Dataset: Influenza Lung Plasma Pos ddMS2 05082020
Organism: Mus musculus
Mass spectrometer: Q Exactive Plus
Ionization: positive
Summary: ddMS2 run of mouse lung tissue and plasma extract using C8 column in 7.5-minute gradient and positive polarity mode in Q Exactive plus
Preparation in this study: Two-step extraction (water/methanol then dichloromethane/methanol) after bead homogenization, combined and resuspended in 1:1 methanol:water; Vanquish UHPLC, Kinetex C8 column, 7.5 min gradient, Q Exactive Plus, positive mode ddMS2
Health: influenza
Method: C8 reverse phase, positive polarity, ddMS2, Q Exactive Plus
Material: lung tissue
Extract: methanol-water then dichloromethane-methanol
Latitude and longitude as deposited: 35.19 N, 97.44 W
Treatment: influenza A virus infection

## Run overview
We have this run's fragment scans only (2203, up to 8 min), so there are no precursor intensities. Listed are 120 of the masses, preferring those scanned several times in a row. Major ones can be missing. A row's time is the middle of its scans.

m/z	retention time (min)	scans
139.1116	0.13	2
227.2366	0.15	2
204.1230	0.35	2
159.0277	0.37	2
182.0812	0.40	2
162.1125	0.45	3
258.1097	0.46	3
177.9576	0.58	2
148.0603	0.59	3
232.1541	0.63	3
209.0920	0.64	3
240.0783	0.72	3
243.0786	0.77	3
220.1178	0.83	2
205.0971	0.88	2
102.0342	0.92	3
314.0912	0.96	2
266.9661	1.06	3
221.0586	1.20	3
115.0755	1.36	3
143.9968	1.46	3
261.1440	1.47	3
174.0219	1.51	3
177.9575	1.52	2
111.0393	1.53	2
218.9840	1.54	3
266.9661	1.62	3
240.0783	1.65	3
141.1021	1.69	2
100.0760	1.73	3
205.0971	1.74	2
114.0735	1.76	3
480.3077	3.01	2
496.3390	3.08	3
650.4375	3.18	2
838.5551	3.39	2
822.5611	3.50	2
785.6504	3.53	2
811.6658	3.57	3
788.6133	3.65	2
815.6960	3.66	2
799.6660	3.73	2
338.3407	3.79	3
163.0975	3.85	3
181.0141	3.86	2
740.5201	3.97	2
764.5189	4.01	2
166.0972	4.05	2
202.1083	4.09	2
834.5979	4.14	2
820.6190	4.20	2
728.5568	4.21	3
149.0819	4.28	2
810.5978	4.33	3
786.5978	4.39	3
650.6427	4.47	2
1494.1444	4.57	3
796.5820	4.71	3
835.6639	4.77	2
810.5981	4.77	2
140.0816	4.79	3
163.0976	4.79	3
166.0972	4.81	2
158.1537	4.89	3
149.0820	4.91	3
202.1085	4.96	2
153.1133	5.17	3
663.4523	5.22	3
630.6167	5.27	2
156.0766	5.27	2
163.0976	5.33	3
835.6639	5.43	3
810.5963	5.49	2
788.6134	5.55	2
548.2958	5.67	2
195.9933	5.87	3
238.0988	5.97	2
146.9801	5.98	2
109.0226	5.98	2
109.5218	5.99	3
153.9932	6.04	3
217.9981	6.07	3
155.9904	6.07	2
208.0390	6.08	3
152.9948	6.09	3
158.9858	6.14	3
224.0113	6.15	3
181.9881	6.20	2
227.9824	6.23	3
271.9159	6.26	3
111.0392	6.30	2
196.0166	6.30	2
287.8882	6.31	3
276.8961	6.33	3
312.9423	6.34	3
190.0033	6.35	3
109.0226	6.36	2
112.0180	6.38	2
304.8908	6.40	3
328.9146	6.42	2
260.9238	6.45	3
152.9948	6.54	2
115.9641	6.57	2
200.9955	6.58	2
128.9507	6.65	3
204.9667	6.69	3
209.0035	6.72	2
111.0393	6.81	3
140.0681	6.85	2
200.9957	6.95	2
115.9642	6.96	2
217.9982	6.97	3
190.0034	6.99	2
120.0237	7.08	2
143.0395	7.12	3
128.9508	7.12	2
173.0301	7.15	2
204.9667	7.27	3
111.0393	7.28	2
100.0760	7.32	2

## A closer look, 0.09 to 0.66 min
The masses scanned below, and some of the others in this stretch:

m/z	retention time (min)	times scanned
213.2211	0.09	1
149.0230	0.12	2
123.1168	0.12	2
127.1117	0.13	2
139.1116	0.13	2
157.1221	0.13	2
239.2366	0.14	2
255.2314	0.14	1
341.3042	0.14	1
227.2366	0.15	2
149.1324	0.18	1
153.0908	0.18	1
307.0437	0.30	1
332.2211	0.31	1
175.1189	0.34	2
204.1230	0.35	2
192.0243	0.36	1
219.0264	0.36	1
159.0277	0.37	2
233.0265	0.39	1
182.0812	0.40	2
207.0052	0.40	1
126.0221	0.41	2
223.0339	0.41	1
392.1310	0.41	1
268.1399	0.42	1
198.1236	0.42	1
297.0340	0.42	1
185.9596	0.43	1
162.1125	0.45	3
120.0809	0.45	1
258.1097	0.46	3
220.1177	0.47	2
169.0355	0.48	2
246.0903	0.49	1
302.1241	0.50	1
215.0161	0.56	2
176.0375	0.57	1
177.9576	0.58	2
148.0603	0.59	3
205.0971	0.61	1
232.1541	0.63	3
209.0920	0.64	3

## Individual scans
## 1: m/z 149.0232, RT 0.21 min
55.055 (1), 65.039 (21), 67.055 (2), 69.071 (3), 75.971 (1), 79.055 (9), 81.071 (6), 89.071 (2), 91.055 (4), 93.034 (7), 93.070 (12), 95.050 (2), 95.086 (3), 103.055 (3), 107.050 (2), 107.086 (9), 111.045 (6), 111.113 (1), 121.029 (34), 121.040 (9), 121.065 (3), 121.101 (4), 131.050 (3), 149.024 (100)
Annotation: The ion is C8H5O3+. Estimated probability 1.00.
Peak assignments: 149.024 C8H5O3+ precursor; 121.029 C7H5O2+ (loss of CO); 93.034 C6H5O+ (loss of C2O2); 65.039 C5H5+ (loss of C3O3)

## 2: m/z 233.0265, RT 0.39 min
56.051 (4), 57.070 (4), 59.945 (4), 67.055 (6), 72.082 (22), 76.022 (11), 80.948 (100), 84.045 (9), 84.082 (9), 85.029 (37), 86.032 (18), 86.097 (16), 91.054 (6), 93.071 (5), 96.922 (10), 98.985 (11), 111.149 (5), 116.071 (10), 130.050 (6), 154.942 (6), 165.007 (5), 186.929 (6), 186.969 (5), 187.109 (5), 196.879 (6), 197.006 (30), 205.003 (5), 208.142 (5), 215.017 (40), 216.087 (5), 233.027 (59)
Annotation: Mass differences fit H2O to 215.017, 2 H2O to 197.006. Low-mass fragments fit 91.054 C7H7+. Formula: undetermined. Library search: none.

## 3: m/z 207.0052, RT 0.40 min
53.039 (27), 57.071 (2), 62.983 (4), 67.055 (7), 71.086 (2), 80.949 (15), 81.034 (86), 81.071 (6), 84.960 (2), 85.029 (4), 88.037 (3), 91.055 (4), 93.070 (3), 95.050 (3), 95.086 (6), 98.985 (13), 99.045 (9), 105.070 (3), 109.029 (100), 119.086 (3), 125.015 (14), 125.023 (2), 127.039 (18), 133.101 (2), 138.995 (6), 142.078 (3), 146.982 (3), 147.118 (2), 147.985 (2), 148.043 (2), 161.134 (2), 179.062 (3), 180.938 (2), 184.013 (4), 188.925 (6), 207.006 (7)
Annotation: Ion formula probably C6H8O6P+. Another ion of the same compound would help confirm this. Estimated probability 0.70.
Peak assignments: 207.006 C6H8O6P+ precursor; 127.039 C6H7O3+ (loss of HPO3); 109.029 C6H5O2+ (loss of H3PO4); 99.045 C5H7O2+ (loss of CHO4P); 98.985 H4O4P+ (loss of C6H4O2); 85.029 C4H5O2+ (loss of C2H3O4P); 81.034 C5H5O+ (loss of CH3O5P); 67.055 C5H7+ (loss of CHO6P); 53.039 C4H5+ (loss of C2H3O6P)

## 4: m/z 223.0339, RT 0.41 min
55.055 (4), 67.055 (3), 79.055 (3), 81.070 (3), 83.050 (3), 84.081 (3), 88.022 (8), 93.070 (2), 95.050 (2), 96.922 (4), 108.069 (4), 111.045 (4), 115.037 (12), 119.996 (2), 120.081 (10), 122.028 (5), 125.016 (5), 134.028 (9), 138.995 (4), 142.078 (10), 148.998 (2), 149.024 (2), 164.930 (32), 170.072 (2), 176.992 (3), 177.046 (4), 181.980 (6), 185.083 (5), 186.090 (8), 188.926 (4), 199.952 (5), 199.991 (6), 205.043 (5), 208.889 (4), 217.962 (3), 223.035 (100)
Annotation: Mass differences fit C2H6O to 176.992. Formula: undetermined. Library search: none.

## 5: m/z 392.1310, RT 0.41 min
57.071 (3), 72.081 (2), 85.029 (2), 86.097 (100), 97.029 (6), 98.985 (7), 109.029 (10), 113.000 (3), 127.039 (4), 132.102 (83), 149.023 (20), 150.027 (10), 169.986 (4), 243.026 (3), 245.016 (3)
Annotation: Low-mass fragments fit 109.029 C6H5O2+, 97.029 C5H5O2+, 86.097 C5H12N+. Formula candidates: C17H23NNaO8+, score 0.16. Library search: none.

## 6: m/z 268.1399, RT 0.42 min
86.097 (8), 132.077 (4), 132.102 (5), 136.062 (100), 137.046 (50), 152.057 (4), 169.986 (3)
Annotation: Likely formula C11H17N5O3 ([M+H]+, ion C11H18N5O3+). Estimated probability 0.84. Class: Carboxylic acids and derivatives. This scan alone may not settle the call.
Peak assignments: 152.057 C5H6N5O+ (loss of C6H12O2); 137.046 C5H5N4O+ (loss of C6H13NO2); 136.062 C5H6N5+ (loss of C6H12O3); 132.102 C6H14NO2+ (loss of C5H4N4O); 86.097 C5H12N+ (loss of C6H6N4O3)

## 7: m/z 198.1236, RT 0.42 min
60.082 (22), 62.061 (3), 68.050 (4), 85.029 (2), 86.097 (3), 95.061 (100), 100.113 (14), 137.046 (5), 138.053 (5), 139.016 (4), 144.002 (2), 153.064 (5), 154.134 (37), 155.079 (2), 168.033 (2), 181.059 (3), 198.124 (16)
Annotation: [M+H]+ of C9H15N3O2; best candidate, uncertain: Hercynine, C[N+](C)(C)C(Cc1cnc[nH]1)C(=O)[O-]. Estimated probability 0.69. Class: Carboxylic acids and derivatives.
Peak assignments: 198.124 C9H16N3O2+ precursor; 154.134 C8H16N3+ (loss of CO2); 100.113 C6H14N+ (loss of C3H2N2O2); 95.061 C5H7N2+ (loss of C4H9NO2); 68.050 C4H6N+ (loss of C5H10N2O2); 60.082 C3H10N+ (loss of C6H6N2O2)
Possible structures for C9H15N3O2 [M+H]+ (probability): Hercynine, C[N+](C)(C)C(Cc1cnc[nH]1)C(=O)[O-] 0.69; something else 0.31

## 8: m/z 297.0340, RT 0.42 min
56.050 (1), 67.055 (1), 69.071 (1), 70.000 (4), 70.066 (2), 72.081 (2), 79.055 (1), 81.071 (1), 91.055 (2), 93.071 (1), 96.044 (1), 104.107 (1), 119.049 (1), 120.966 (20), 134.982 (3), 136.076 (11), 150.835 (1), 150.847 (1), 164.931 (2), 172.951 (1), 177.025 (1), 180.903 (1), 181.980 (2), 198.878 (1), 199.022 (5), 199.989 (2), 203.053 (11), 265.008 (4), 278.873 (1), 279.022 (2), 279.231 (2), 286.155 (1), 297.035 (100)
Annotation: Likely formula C7H15O9P ([M+Na]+, ion C7H15NaO9P+).

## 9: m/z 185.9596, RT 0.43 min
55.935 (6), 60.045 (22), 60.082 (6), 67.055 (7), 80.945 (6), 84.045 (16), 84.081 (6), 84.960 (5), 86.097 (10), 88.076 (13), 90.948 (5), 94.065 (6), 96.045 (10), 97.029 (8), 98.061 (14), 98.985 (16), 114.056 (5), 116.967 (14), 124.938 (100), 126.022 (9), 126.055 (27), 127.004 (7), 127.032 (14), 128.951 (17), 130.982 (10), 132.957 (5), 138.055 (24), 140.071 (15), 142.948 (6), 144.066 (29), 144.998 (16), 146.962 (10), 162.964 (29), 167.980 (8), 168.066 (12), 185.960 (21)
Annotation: Reads as inorganic or metal-containing ion. This scan alone may not settle the call. Estimated probability 0.78.

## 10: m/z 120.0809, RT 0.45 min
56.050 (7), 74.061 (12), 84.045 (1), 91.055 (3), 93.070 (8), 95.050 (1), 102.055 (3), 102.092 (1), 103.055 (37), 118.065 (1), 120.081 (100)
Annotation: The ion is C8H10N+. Estimated probability 1.00.
Peak assignments: 120.081 C8H10N+ precursor; 103.055 C8H7+ (loss of NH3); 93.070 C7H9+ (loss of HCN); 91.055 C7H7+ (loss of CH3N); 56.050 C3H6N+ (loss of C5H4)

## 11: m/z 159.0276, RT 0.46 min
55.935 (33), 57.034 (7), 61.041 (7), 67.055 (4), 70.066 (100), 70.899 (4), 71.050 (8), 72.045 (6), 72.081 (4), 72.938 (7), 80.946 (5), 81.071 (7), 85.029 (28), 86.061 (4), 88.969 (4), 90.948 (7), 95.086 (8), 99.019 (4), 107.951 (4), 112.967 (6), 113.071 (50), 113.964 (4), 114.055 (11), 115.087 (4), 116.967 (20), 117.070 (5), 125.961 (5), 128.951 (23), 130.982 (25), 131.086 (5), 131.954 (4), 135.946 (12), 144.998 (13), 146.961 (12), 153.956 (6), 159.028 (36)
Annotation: Reads as inorganic or metal-containing ion. This scan alone may not settle the call. Estimated probability 0.78.

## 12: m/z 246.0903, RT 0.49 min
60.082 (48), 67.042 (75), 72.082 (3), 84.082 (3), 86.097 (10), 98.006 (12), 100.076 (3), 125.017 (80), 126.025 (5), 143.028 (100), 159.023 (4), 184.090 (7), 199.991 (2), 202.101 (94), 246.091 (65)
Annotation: Likely formula C9H16N3O3S ([M]+, ion C9H16N3O3S+). Estimated probability 0.81. Class: Carboxylic acids and derivatives.
Peak assignments: 246.091 C9H16N3O3S+ precursor; 202.101 C8H16N3OS+ (loss of CO2); 184.090 C8H14N3S+ (loss of CH2O3); 159.023 C5H7N2O2S+ (loss of C4H9NO); 143.028 C5H7N2OS+ (loss of C4H9NO2); 125.017 C5H5N2S+ (loss of C4H11NO3); 98.006 C4H4NS+ (loss of C5H12N2O3); 86.097 C5H12N+ (loss of C4H4N2O3S); 60.082 C3H10N+ (loss of C6H6N2O3S)
Possible structures (probability): C[N+](C)(C)C(C(=O)[O-])C(O)c1c[nH]c(=S)[nH]1 as [M+H]+ 0.27; C[N+](C)(C)C(Cc1cnc(SO)[nH]1)C(=O)O as [M]+ 0.21; something else 0.52

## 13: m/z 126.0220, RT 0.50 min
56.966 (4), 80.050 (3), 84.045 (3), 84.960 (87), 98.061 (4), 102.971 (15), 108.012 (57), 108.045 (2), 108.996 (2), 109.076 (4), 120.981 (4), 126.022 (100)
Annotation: [M+H]+ of C2H7NO3S: Taurine, NCCS(=O)(=O)O.

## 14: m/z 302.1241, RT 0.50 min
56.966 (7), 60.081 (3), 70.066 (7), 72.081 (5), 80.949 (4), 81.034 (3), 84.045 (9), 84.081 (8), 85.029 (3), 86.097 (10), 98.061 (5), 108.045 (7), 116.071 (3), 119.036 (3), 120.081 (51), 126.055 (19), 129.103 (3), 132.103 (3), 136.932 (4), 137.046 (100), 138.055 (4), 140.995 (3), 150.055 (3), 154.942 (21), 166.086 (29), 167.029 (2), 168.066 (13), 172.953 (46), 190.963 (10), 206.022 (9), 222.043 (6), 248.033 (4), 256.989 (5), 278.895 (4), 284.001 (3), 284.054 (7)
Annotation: Low-mass fragments fit 120.081 C8H10N+, 86.097 C5H12N+, 84.081 C5H10N+, 84.045 C4H6NO+, 70.066 C4H8N+. Formula: undetermined. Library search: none.

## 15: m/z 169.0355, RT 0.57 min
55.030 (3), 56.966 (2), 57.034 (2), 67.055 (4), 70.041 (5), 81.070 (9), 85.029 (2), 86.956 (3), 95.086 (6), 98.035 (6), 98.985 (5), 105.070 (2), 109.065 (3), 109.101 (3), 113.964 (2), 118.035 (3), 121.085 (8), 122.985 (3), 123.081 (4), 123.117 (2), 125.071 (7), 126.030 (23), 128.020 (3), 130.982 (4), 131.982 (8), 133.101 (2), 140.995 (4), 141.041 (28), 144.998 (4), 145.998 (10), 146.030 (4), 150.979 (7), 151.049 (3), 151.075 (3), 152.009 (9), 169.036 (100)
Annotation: [M+H]+ of C5H4N4O3; best candidate, uncertain: Uric acid, O=c1[nH]c(=O)c2[nH]c(O)nc2[nH]1.

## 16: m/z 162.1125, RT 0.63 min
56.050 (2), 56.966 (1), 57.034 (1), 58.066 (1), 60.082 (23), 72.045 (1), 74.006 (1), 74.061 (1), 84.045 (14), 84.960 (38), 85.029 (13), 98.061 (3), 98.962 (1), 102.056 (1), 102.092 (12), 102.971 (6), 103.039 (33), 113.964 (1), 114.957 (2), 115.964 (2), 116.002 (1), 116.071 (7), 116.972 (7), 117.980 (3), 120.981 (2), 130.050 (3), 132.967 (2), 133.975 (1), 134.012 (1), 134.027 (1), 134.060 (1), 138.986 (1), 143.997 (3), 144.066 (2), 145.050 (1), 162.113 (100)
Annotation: The ion is C7H16NO3+. Estimated probability 0.96. Class: Organonitrogen compounds.
Peak assignments: 162.113 C7H16NO3+ precursor; 116.071 C5H10NO2+ (loss of C2H6O); 103.039 C4H7O3+ (loss of C3H9N); 102.092 C5H12NO+ (loss of C2H4O2); 98.061 C5H8NO+; 85.029 C4H5O2+; 84.045 C4H6NO+; 60.082 C3H10N+ (loss of C4H6O3); 56.050 C3H6N+ (loss of C4H10O3)

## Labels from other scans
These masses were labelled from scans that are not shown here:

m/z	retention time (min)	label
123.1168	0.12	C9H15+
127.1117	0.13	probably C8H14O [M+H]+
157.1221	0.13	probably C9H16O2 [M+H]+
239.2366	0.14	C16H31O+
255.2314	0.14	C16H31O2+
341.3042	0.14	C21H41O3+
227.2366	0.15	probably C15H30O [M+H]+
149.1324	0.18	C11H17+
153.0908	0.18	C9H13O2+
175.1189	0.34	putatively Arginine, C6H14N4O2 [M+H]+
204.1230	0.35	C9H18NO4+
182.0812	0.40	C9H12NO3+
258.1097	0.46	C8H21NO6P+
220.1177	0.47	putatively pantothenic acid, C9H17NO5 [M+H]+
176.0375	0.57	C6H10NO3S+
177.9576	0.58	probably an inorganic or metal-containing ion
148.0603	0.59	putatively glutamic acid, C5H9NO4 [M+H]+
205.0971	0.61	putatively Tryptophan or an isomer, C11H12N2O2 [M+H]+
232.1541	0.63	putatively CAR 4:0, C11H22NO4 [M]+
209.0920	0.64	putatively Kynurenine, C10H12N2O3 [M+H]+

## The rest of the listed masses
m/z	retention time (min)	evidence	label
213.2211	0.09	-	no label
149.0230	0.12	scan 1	C8H5O3+
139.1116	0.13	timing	probably [M+H-H2O]+ of the molecule that gives 157.1221 (C9H16O2)
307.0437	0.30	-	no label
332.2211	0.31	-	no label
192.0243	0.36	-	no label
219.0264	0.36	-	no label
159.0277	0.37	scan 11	probably an inorganic or metal-containing ion
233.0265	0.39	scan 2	no label
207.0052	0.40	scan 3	tentatively C6H8O6P+
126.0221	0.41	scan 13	likely Taurine, C2H7NO3S [M+H]+
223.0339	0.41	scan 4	no label
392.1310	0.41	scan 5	no label
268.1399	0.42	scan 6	probably C11H17N5O3 [M+H]+
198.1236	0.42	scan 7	tentatively Hercynine, C9H15N3O2 [M+H]+
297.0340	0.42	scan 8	probably C7H15O9P [M+Na]+
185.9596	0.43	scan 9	probably an inorganic or metal-containing ion
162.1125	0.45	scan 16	C7H16NO3+
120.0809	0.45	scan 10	C8H10N+
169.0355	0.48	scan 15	tentatively Uric acid, C5H4N4O3 [M+H]+
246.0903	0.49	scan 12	probably C9H16N3O3S [M]+
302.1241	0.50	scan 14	no label
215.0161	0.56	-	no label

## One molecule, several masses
- At 0.13 min, 2 masses probably come from one molecule, C9H16O2: 157.1221 [M+H]+ and 139.1116 [M+H-H2O]+.